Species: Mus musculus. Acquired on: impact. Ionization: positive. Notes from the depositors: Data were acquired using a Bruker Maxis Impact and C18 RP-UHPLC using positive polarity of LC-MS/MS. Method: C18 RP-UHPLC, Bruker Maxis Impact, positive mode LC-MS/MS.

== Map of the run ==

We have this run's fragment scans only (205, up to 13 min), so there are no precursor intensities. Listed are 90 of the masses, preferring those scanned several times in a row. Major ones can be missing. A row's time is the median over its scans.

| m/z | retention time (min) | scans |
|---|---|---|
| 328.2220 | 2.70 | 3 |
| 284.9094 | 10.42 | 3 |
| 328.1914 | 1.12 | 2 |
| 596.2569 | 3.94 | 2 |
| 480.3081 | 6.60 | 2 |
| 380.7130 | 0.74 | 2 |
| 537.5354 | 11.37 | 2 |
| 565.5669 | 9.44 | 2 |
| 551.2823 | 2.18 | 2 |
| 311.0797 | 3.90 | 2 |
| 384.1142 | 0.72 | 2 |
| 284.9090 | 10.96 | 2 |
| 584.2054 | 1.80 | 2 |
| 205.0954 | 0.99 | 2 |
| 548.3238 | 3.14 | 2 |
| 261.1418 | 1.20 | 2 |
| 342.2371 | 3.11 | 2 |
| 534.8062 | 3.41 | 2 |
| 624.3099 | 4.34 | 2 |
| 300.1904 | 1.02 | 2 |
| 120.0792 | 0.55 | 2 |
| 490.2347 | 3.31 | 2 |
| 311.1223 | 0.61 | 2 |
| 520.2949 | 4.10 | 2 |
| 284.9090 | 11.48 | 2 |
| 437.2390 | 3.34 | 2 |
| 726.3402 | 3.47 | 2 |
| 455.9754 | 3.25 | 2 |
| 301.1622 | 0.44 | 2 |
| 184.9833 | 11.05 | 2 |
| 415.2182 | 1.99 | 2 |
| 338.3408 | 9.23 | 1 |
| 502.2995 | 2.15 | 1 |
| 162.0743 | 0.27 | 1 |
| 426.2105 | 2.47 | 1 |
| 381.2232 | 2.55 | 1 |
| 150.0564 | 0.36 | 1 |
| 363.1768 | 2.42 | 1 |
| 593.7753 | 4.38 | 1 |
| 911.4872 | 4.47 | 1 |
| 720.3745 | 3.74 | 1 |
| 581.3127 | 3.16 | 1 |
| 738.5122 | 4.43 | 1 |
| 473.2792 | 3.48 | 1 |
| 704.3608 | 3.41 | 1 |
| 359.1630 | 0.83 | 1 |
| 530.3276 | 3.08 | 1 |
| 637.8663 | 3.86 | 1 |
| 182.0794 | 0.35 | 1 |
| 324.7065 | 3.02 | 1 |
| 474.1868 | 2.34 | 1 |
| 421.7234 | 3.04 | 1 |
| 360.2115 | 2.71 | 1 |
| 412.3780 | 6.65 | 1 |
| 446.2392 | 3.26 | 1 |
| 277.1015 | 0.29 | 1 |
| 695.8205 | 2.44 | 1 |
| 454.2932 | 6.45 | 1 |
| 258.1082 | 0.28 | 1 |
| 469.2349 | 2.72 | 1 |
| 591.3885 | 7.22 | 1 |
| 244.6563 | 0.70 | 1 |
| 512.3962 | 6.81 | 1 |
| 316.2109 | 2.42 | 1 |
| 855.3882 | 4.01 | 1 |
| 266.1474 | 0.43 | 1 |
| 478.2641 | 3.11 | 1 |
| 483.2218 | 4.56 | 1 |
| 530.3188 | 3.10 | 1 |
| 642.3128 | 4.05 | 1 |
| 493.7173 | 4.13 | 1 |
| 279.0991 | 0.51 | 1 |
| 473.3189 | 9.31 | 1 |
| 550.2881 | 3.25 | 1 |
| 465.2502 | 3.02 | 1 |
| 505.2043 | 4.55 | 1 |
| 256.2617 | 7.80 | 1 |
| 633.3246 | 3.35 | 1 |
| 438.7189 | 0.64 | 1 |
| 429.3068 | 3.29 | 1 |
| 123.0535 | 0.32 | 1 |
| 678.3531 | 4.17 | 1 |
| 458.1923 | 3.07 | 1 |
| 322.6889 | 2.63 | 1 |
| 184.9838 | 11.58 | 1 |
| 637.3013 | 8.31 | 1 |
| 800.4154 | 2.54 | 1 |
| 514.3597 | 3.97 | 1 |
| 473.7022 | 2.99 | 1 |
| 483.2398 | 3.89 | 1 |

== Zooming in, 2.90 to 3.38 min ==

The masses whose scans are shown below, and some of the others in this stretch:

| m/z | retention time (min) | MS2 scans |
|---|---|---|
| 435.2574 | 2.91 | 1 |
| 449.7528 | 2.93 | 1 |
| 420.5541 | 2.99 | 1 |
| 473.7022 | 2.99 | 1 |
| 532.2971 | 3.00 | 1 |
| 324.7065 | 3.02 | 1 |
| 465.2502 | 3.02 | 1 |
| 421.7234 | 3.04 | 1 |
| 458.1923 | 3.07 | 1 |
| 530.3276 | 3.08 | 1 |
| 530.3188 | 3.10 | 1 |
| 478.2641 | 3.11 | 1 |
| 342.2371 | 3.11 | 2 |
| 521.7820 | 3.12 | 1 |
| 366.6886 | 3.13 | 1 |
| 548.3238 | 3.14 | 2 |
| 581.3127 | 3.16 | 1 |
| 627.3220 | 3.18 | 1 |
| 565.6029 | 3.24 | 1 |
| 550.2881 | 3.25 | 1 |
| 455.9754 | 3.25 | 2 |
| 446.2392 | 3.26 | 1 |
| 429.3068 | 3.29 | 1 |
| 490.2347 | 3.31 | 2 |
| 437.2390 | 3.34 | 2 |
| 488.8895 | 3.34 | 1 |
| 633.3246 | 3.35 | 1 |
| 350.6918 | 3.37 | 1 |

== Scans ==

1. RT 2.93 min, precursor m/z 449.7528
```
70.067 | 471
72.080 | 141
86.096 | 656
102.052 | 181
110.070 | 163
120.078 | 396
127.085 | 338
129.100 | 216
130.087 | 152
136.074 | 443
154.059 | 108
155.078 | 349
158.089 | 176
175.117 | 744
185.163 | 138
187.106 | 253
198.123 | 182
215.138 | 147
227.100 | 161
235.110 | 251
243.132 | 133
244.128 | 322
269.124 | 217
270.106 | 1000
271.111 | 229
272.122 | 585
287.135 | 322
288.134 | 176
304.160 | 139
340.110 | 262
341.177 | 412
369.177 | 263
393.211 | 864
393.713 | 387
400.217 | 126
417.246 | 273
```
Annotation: Small ions: 102.052 C4H8NO2+, 86.096 C5H12N+, 72.080 C4H10N+. No formula scored well. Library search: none.

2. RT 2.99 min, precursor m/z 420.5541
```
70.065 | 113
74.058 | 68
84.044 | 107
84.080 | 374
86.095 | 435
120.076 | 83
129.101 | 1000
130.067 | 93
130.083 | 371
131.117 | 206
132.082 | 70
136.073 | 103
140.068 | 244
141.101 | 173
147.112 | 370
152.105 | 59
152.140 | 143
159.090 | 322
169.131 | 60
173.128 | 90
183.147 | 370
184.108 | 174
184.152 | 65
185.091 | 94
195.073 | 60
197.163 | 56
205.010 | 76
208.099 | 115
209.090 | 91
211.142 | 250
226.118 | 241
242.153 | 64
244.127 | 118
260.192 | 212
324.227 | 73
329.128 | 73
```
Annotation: Small ions: 86.095 C5H12N+, 84.080 C5H10N+, 74.058 C3H8NO+, 70.065 C4H8N+. No formula scored well. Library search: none.

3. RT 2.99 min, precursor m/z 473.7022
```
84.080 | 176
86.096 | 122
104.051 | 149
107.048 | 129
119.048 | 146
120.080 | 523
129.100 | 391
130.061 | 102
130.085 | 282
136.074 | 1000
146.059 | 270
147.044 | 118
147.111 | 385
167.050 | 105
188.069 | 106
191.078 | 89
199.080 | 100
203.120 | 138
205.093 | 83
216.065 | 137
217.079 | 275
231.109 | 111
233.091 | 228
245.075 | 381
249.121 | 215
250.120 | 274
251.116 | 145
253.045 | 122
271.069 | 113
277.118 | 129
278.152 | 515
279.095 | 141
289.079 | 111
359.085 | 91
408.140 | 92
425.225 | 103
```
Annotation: Small ions: 86.096 C5H12N+, 84.080 C5H10N+. No formula scored well. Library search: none.

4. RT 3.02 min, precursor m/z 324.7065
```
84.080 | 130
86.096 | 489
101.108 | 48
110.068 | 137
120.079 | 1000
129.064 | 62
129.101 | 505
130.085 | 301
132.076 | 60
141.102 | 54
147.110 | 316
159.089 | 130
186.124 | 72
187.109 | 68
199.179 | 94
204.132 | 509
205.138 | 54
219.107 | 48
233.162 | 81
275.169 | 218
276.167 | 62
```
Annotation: Small ions: 86.096 C5H12N+, 84.080 C5H10N+. No formula scored well. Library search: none.

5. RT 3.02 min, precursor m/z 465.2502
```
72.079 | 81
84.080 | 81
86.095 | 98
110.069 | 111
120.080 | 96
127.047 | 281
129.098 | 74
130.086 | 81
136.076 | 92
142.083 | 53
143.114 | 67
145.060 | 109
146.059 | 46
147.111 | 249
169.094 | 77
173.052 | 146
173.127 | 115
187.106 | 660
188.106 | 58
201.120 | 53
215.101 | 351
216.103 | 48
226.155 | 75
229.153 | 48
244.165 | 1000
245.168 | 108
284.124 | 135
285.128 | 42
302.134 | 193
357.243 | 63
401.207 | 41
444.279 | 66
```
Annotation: Small ions: 86.095 C5H12N+, 84.080 C5H10N+, 72.079 C4H10N+. No formula scored well. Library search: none.

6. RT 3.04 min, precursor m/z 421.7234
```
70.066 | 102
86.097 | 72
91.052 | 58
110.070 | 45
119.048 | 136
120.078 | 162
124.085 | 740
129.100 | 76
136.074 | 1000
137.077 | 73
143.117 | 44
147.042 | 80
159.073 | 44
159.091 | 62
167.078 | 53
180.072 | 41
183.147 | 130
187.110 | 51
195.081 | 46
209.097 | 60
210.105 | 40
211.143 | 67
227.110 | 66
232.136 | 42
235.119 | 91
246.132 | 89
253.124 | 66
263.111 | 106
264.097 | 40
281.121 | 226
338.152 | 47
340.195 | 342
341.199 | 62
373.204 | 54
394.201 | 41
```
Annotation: Small ions: 86.097 C5H12N+, 70.066 C4H8N+. No formula scored well. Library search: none.

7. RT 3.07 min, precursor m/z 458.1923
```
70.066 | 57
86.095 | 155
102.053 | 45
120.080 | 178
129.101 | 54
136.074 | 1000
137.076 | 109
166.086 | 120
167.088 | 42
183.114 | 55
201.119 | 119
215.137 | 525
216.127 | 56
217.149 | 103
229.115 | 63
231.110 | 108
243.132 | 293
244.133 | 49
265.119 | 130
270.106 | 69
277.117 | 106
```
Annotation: [M+H]+ of C23H27N3O7; a weak lead is Tyr-Glu-Phe, NC(Cc1ccc(O)cc1)C(=O)NC(CCC(=O)O)C(=O)NC(Cc1ccccc1)C(=O)O or something close to it.
Peak assignments: 70.066 C4H8N+; 86.095 C5H12N+; 102.053 C4H8NO2+; 129.101 C6H13N2O+; 136.074 C8H10NO+; 166.086 C9H12NO2+; 183.114 C14H15+; 215.137 C10H19N2O3+; 229.115 C10H17N2O4+; 231.110 C13H15N2O2+; 243.132 C11H19N2O4+; 265.119 C18H17O2+; 270.106 C11H16N3O5+

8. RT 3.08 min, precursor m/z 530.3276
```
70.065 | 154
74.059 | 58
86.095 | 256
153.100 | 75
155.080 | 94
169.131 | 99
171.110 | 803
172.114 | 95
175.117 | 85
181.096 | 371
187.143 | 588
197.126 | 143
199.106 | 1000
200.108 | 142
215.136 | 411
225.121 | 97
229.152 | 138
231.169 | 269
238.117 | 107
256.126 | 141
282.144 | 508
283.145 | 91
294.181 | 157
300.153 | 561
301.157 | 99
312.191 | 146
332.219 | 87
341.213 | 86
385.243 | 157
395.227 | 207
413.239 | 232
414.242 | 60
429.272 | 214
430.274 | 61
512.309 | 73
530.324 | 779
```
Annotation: Tentative composition C23H44N7O7+. This scan alone may not settle the call.
Peak assignments: 70.065 C4H8N+; 74.059 C3H8NO+; 86.095 C5H12N+; 153.100 C8H13N2O+; 155.080 C7H11N2O2+; 169.131 C9H17N2O+; 171.110 C8H15N2O2+; 175.117 C6H15N4O2+; 181.096 C9H13N2O2+; 187.143 C9H19N2O2+; 197.126 C10H17N2O2+; 199.106 C9H15N2O3+; 215.136 C10H19N2O3+; 225.121 C11H17N2O3+; 229.152 C11H21N2O3+; 231.169 C11H23N2O3+; 238.117 C11H16N3O3+; 300.153 C13H22N3O5+; 385.243 C18H33N4O5+; 395.227 C19H31N4O5+; 429.272 C20H37N4O6+; 512.309 C23H42N7O6+ loss of H2O; 530.324 precursor

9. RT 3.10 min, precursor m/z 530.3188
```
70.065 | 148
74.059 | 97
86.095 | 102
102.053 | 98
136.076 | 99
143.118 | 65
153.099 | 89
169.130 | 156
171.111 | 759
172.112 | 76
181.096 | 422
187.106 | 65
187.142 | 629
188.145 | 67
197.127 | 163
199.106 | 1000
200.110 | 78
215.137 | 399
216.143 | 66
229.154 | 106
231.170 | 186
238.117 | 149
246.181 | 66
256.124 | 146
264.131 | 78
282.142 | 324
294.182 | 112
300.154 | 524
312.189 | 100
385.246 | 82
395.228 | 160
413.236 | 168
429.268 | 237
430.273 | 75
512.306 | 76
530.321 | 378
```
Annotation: Ion C24H44N5O8+, likely [M+H]+ of C24H43N5O8; structure open. Likely class: Polypeptides. This scan alone may not settle the call.
Peak assignments: 70.065 C4H8N+; 74.059 C3H8NO+; 86.095 C5H12N+; 102.053 C4H8NO2+; 136.076 C8H10NO+; 143.118 C7H15N2O+; 171.111 C8H15N2O2+; 181.096 C9H13N2O2+; 187.106 C8H15N2O3+; 187.142 C9H19N2O2+; 197.127 C10H17N2O2+; 199.106 C9H15N2O3+; 215.137 C10H19N2O3+; 229.154 C11H21N2O3+; 238.117 C11H16N3O3+; 256.124 C6H18N5O6+; 264.131 C13H18N3O3+; 282.142 C13H20N3O4+; 294.182 C15H24N3O3+; 300.154 C13H22N3O5+; 312.189 C15H26N3O4+; 413.236 C19H33N4O6+; 429.268 C20H37N4O6+; 512.306 C24H42N5O7+ loss of H2O

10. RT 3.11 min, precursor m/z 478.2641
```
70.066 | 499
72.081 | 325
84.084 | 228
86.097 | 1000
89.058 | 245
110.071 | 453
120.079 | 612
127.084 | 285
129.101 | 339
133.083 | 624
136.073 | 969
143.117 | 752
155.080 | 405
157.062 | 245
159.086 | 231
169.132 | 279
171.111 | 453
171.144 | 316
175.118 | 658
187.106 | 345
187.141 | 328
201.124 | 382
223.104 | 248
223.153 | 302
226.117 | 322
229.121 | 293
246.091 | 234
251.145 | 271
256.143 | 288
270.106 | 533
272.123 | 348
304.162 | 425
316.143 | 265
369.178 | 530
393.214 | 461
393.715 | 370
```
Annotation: Ion C23H36N5O6+, likely [M+H]+ of C23H35N5O6; structure open. This scan alone may not settle the call.
Peak assignments: 70.066 C4H8N+; 72.081 C4H10N+; 86.097 C5H12N+; 110.071 C5H8N3+; 127.084 C6H11N2O+; 129.101 C6H13N2O+; 143.117 C7H15N2O+; 155.080 C7H11N2O2+; 157.062 C11H9O+; 159.086 C5H11N4O2+; 169.132 C9H17N2O+; 171.111 C8H15N2O2+; 175.118 C6H15N4O2+; 187.106 C8H15N2O3+; 223.104 C11H15N2O3+; 226.117 C10H16N3O3+; 229.121 C15H17O2+; 246.091 C17H12NO+; 256.143 C15H18N3O+; 270.106 C11H16N3O5+; 316.143 C20H18N3O+; 369.178 C21H25N2O4+
Chance of each structure for C23H35N5O6 [M+H]+: 0.11 CC(C)CC(NC(=O)C(CCC(N)=O)NC(=O)C(C)NC(=O)C(N)Cc1ccccc1)C(=O)O (in silico); 0.89 something else

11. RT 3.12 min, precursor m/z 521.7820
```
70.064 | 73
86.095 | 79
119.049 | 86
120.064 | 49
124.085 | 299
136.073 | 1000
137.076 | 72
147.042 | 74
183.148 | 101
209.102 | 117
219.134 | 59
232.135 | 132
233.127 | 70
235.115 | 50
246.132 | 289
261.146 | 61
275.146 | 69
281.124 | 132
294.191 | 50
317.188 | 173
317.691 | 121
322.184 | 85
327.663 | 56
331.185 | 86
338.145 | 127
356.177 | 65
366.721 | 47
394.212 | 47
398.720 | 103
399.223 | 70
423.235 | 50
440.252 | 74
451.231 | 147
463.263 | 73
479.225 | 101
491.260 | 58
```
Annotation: Small ions: 86.095 C5H12N+, 70.064 C4H8N+. No formula scored well. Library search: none.

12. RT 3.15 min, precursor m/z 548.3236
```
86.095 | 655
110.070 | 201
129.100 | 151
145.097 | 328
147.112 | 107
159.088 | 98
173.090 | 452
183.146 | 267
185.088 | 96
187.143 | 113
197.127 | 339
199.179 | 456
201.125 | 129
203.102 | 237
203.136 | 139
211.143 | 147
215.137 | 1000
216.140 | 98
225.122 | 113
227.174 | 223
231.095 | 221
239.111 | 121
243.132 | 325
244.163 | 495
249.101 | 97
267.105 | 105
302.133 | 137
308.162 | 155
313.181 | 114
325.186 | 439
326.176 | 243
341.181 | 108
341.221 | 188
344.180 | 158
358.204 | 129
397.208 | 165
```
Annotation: Tentative composition C24H46N5O9+. Another ion of the same compound would help confirm this.
Peak assignments: 86.095 C5H12N+; 110.070 C5H8N3+; 129.100 C6H13N2O+; 145.097 C6H13N2O2+; 147.112 C6H15N2O2+; 173.090 C7H13N2O3+; 183.146 C10H19N2O+; 187.143 C9H19N2O2+; 197.127 C10H17N2O2+; 199.179 C11H23N2O+; 201.125 C14H17O+; 203.102 C8H15N2O4+; 203.136 C9H19N2O3+; 211.143 C11H19N2O2+; 215.137 C10H19N2O3+; 225.122 C11H17N2O3+; 227.174 C12H23N2O2+; 231.095 C9H15N2O5+; 243.132 C11H19N2O4+; 244.163 C11H22N3O3+; 249.101 C16H13N2O+; 302.133 C12H20N3O6+; 344.180 C15H26N3O6+

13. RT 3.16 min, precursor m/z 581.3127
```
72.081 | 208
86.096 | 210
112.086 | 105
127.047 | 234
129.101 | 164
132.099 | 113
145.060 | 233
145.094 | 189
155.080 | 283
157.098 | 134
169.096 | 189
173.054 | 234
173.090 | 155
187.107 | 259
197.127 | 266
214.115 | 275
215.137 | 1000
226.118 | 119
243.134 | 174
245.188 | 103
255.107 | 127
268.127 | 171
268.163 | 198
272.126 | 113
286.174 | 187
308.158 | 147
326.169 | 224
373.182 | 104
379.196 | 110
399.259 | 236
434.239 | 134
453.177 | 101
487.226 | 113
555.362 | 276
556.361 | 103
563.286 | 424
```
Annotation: Small ions: 86.096 C5H12N+, 72.081 C4H10N+. No formula scored well. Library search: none.

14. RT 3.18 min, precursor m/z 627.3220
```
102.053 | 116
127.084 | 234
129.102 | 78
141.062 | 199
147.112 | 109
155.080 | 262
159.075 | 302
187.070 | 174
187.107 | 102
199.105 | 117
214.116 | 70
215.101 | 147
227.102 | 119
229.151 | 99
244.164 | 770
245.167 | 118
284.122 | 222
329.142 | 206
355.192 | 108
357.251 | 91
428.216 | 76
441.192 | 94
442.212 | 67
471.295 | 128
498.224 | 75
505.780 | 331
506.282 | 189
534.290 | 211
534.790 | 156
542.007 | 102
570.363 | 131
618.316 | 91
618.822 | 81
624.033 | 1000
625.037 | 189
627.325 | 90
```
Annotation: Small ions: 102.053 C4H8NO2+. No formula scored well. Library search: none.

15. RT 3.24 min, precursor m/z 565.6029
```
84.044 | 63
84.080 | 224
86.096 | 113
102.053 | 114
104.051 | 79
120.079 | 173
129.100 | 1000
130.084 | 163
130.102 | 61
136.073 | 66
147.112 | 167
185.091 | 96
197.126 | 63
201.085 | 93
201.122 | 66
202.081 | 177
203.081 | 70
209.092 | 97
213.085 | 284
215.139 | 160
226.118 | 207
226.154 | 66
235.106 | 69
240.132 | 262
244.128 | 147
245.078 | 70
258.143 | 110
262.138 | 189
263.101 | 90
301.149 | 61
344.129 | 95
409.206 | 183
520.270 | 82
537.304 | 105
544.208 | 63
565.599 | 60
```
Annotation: Small ions: 102.053 C4H8NO2+, 86.096 C5H12N+, 84.080 C5H10N+. No formula scored well. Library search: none.

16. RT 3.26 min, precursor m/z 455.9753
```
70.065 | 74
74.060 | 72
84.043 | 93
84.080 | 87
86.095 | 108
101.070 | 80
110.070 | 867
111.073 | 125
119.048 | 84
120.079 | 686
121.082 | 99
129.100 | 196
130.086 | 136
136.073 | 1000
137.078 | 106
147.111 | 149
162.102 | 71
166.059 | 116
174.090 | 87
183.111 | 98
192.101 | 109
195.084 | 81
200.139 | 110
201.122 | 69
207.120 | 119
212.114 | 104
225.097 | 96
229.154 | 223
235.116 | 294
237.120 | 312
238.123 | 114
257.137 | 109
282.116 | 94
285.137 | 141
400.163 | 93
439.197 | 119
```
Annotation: Small ions: 101.070 C4H9N2O+, 86.095 C5H12N+, 84.080 C5H10N+, 74.060 C3H8NO+, 70.065 C4H8N+. Ranked ion formulas (unconfirmed): C15H20BrKN3O2S2+ 0.49. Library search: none.

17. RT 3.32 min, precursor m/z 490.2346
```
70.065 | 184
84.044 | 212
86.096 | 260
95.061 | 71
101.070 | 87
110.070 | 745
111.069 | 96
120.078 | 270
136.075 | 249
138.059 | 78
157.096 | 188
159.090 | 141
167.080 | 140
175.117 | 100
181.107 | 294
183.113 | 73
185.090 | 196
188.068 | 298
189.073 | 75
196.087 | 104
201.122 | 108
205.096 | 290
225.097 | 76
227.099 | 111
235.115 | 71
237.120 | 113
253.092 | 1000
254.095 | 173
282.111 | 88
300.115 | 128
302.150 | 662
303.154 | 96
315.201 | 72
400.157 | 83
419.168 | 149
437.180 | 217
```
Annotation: Small ions: 101.070 C4H9N2O+, 95.061 C5H7N2+, 86.096 C5H12N+, 70.065 C4H8N+. No formula scored well. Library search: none.

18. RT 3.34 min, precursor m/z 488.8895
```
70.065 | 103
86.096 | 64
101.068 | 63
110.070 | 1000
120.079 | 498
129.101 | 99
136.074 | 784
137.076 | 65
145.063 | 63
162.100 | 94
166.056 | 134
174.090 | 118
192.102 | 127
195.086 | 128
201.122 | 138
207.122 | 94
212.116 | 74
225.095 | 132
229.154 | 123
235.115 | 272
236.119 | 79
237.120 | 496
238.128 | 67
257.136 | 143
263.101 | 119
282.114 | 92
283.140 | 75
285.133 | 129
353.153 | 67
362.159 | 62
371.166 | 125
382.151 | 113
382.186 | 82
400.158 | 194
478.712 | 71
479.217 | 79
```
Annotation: Small ions: 101.068 C4H9N2O+, 86.096 C5H12N+, 70.065 C4H8N+. No formula scored well. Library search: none.

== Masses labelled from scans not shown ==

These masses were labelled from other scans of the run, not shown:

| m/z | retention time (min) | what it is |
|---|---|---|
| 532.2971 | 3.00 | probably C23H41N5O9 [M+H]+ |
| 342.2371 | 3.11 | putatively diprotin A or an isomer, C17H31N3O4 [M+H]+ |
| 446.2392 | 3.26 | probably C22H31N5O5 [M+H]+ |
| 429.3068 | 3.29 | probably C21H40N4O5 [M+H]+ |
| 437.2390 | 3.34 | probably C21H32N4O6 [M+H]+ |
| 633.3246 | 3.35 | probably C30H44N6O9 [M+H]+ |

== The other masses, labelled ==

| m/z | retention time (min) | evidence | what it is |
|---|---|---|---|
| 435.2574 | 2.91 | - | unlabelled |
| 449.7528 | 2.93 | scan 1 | unlabelled |
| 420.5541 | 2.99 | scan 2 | unlabelled |
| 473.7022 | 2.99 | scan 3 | unlabelled |
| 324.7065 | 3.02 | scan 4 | unlabelled |
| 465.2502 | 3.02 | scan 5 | unlabelled |
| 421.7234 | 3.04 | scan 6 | unlabelled |
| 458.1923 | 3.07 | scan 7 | tentatively Tyr-Glu-Phe or an isomer, C23H27N3O7 [M+H]+ |
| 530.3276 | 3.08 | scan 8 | tentatively C23H44N7O7+ |
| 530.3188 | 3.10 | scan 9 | probably C24H43N5O8 [M+H]+ |
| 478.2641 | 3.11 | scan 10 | probably C23H35N5O6 [M+H]+ |
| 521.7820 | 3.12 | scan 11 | unlabelled |
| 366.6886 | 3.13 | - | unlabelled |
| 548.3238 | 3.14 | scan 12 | tentatively C24H46N5O9+ |
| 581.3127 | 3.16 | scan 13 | unlabelled |
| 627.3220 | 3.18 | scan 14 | unlabelled |
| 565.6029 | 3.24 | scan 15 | unlabelled |
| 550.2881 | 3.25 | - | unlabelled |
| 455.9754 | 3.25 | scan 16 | unlabelled |
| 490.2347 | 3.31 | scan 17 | unlabelled |
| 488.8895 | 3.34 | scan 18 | unlabelled |
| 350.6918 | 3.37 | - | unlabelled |